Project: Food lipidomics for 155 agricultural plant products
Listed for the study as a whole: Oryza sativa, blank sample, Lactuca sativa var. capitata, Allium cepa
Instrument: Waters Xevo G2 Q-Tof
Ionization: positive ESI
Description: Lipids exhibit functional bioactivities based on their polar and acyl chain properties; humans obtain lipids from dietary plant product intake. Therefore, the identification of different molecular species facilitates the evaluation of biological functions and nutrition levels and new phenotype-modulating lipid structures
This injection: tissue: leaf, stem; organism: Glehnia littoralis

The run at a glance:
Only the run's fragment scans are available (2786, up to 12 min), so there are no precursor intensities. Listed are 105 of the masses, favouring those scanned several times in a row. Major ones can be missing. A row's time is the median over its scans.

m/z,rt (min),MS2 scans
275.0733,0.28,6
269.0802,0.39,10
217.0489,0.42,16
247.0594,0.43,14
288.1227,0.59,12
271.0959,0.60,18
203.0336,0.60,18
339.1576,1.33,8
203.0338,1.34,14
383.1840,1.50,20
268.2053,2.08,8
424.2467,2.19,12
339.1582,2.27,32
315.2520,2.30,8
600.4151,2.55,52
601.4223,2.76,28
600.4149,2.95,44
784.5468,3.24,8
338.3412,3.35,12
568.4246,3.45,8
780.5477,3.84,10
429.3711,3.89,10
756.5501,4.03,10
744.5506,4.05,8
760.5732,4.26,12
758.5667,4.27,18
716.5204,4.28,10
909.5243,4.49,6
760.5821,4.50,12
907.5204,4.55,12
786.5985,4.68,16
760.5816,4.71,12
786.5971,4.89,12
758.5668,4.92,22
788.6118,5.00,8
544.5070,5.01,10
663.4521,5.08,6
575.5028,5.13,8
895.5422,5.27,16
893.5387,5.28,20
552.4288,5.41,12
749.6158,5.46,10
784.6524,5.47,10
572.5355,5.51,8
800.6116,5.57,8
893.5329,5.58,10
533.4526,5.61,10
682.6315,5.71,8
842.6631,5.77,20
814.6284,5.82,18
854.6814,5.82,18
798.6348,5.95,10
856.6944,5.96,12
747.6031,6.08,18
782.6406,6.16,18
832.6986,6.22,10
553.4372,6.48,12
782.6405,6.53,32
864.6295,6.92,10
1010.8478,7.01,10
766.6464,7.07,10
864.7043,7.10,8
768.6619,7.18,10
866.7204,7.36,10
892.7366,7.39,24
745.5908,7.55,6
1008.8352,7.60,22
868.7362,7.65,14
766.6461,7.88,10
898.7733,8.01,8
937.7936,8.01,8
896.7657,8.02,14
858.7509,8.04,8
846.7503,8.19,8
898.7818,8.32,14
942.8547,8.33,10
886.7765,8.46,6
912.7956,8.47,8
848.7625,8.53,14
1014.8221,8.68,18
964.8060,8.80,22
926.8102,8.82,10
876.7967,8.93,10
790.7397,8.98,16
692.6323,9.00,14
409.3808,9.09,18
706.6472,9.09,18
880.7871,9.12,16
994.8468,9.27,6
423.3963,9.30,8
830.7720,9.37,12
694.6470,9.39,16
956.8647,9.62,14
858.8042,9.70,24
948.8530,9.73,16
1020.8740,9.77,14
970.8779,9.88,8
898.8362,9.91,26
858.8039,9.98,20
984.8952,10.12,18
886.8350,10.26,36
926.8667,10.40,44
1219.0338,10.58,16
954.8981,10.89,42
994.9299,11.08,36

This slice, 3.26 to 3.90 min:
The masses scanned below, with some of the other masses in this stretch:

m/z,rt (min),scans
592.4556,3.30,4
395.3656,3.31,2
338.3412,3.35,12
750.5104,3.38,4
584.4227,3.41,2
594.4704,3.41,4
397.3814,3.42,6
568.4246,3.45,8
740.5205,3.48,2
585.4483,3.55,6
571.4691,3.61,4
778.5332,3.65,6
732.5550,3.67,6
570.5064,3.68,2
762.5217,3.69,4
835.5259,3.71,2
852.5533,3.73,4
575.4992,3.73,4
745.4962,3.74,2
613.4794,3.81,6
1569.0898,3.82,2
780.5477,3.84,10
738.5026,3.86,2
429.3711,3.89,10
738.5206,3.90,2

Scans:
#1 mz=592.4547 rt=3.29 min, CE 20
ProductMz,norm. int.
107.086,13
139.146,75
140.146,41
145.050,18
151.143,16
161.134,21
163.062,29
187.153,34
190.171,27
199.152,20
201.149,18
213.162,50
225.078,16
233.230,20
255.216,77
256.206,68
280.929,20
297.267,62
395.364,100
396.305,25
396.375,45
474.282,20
Best ion formula, uncertain: C35H62NO6+.
Peak formulas, by exact mass:
- 107.086 C8H11+
- 145.050 C6H9O4+
- 163.062 C9H9NO2+•
- 190.171 C14H22+•
- 201.149 C11H21O3+
- 213.162 C16H21+
- 225.078 C14H11NO2+•
- 256.206 C18H26N+
- 395.364 C29H47+
- 396.375 C29H48+•

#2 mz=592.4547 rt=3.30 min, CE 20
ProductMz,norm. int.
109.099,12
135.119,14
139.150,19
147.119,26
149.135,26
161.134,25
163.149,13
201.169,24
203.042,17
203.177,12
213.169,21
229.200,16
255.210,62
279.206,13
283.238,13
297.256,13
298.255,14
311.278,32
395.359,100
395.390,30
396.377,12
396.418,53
Ion formula C35H62NO6+; adduct and structure open.

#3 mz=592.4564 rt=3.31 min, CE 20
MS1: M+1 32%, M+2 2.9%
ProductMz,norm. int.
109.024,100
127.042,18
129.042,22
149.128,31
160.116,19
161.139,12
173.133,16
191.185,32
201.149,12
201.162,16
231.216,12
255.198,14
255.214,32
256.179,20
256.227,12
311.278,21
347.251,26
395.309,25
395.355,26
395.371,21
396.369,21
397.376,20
Best ion formula, uncertain: C35H62NO6+. A better scan would help confirm this. Much of the strong signal is not assigned to this ion.

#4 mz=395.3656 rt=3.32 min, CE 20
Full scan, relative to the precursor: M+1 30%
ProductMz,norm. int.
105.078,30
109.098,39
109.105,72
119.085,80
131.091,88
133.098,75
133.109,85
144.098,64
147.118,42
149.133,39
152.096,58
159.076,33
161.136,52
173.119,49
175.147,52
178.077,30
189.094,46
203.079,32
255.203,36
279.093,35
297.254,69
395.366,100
Best ion formula, uncertain: C29H47+. Possibly formed in the source. Much of the strong signal is not assigned to this ion.

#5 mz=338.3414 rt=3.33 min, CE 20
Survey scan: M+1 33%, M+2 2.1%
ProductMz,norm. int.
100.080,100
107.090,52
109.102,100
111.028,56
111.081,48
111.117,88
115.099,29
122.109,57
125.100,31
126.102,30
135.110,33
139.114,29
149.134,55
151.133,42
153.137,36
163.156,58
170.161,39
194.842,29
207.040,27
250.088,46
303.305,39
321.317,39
Best ion formula, uncertain: C22H44NO+. A better scan would help confirm this. Much of the strong signal is not assigned to this ion.

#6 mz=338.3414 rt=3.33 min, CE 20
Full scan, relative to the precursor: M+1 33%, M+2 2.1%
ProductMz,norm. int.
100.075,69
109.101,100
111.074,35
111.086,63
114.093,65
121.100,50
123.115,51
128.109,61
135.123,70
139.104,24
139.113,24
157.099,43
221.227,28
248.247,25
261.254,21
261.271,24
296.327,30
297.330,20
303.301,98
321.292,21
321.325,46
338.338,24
Best ion formula, uncertain: C22H44NO+. Much of the strong signal is not assigned to this ion.

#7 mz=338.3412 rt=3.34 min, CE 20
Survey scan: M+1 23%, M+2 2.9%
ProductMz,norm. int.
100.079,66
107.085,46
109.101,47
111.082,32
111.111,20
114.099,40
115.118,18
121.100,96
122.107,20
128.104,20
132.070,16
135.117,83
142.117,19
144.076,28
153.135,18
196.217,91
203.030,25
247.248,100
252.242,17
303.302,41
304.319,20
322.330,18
Best ion formula, uncertain: C22H44NO+. Much of the strong signal is not assigned to this ion.

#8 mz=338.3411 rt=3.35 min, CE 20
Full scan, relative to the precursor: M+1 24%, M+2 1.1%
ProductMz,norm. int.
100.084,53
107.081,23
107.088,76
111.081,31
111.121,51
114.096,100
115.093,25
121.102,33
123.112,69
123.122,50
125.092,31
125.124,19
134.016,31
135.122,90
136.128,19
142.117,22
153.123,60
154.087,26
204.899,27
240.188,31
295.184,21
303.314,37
Best ion formula, uncertain: C22H44NO+. A better scan would help confirm this. Much of the strong signal is not assigned to this ion.

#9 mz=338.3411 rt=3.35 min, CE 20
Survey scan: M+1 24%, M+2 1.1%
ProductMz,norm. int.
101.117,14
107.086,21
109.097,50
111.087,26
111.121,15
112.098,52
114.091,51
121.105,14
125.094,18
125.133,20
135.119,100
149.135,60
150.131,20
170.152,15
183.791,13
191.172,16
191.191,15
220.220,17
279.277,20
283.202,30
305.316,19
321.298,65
Best ion formula, uncertain: C22H44NO+. Much of the strong signal is not assigned to this ion.

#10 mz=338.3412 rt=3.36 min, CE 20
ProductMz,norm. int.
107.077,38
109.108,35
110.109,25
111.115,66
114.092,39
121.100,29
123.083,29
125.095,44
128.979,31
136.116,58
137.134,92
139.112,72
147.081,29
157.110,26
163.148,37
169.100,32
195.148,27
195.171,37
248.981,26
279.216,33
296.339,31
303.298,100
Best ion formula, uncertain: C22H44NO+. A better scan would help confirm this. Much of the strong signal is not assigned to this ion.

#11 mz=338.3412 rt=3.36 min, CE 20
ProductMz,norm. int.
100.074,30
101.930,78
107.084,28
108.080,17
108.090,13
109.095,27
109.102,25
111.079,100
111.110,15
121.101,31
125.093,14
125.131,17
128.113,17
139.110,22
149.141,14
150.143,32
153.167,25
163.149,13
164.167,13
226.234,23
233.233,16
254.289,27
Best ion formula, uncertain: C22H44NO+. A better scan would help confirm this. Much of the strong signal is not assigned to this ion.

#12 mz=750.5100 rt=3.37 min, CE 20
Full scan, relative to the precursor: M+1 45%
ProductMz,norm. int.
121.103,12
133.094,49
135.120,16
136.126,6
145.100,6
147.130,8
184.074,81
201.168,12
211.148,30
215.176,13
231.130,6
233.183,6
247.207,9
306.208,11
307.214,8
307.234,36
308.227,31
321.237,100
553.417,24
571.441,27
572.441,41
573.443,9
Best ion formula, uncertain: C42H73NO8P+. A better scan would help confirm this.
Peak formulas, by exact mass:
- 145.100 C11H13+
- 211.148 C16H19+
- 247.207 C17H27O+
- 306.208 C18H28NO3+

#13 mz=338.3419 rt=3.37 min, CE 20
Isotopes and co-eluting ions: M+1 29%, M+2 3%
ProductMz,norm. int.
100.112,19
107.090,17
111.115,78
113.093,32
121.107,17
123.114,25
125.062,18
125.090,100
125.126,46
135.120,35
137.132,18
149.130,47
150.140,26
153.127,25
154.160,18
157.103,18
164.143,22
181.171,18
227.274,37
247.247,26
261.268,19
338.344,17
Best ion formula, uncertain: C22H44NO+. A better scan would help confirm this. Much of the strong signal is not assigned to this ion.

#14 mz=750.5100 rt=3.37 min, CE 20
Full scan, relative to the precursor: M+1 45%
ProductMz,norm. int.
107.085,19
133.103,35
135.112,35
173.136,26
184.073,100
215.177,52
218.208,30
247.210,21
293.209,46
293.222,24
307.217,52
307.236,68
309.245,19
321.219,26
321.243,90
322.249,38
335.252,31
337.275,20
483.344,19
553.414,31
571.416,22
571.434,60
C42H73NO8P+; most likely C42H72NO8P as [M+H]+. No structure assigned. A better scan would help confirm this.
Peak formulas, by exact mass:
- 107.085 C8H11+
- 184.073 C5H15NO4P+
- 293.209 C18H29O3+
- 293.222 C15H34O3P+
- 309.245 C22H31N+•
- 321.243 C20H33O3+
- 337.275 C21H37O3+

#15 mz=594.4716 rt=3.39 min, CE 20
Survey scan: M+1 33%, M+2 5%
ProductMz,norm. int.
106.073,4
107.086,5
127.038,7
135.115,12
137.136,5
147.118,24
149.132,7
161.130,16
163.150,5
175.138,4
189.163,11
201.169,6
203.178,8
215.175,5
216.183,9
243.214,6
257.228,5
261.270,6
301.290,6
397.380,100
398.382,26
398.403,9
[M+NH4]+ of C35H60O6; a weak lead is Daucosterol, CCC(CCC(C)C1CCC2C3CC=C4CC(OC5OC(CO)C(O)C(O)C5O)CCC4(C)C3CCC12C)C(C)C or something close to it.
Peak formulas, by exact mass:
- 107.086 C8H11+
- 127.038 C6H7O3+
- 147.118 C11H15+
- 149.132 C11H17+
- 189.163 C14H21+
- 203.178 C15H23+
- 301.290 C22H37+
- 397.380 C29H49+

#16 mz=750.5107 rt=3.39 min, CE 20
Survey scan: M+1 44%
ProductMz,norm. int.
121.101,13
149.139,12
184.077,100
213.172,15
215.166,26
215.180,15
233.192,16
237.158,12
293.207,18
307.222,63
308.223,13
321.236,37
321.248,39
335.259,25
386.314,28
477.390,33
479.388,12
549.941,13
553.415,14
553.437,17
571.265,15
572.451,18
Low-mass fragments fit 149.139 C5H17N4O+.

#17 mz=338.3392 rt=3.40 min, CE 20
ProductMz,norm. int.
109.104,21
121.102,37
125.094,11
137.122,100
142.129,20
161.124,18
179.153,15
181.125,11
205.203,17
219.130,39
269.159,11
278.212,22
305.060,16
Best ion formula, uncertain: C22H44NO+. A better scan would help confirm this. Much of the strong signal is not assigned to this ion.

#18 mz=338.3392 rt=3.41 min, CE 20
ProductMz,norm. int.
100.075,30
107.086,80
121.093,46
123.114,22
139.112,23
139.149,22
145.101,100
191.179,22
Best ion formula, uncertain: C22H44NO+.

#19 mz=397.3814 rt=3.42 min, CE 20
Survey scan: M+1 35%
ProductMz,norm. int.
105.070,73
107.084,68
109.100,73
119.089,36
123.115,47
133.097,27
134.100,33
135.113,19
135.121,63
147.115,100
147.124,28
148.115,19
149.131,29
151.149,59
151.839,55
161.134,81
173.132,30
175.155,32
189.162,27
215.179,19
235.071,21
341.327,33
Ion formula C29H49+; adduct and structure open. Possibly formed in the source. Much of the strong signal is not assigned to this ion.

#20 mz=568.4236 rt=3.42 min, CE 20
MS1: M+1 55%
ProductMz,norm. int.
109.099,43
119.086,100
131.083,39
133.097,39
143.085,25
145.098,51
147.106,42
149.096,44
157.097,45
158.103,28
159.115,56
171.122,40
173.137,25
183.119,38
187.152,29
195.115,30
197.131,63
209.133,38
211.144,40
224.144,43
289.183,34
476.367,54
Best ion formula, uncertain: C40H55O2+. What was isolated is the M+1 isotope of that ion.

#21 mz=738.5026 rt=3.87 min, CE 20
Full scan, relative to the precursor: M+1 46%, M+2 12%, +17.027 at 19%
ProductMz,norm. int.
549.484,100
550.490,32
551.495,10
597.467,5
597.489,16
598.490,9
Ion formula C41H73NO8P+; adduct and structure open. Class: Glycerophospholipids. A better scan would help confirm this.
Peak formulas, by exact mass:
- 549.484 C35H65O4+
- 597.489 C39H65O4+

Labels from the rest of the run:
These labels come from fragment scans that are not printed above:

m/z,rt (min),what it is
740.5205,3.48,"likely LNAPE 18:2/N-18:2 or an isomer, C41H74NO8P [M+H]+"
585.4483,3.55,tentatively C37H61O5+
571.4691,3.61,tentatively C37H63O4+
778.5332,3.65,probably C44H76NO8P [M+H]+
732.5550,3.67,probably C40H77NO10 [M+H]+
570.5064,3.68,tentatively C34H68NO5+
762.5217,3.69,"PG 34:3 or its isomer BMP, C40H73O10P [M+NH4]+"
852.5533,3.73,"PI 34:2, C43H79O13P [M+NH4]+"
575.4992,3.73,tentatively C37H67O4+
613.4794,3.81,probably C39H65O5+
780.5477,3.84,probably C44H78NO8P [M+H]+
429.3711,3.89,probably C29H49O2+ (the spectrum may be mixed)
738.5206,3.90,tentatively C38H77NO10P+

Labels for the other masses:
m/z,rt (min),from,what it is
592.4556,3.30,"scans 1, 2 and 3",tentatively C35H62NO6+
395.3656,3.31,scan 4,tentatively C29H47+ (the spectrum may be mixed)
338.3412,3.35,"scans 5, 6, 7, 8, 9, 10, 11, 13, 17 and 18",tentatively C22H44NO+ (the spectrum may be mixed)
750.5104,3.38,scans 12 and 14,probably C42H72NO8P [M+H]+
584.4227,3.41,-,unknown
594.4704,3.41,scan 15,"tentatively Daucosterol or an isomer, C35H60O6 [M+NH4]+"
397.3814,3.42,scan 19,probably C29H49+ (the spectrum may be mixed)
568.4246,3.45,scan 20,perhaps an isotope peak of C40H55O2+
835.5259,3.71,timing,probably [M+H]+ of the molecule that gives 852.5533 (PI 34:2)
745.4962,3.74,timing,probably [M+H]+ of the molecule that gives 762.5217 (PG 34:3 or its isomer BMP)
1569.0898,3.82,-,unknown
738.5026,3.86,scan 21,probably C41H73NO8P+

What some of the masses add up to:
- At 3.69 min, 2 masses probably come from one molecule, PG 34:3 or its isomer BMP (C40H73O10P): 762.5217 [M+NH4]+ and 745.4962 [M+H]+.
- At 3.73 min, 2 masses probably come from one molecule, PI 34:2 (C43H79O13P): 852.5533 [M+NH4]+ and 835.5259 [M+H]+.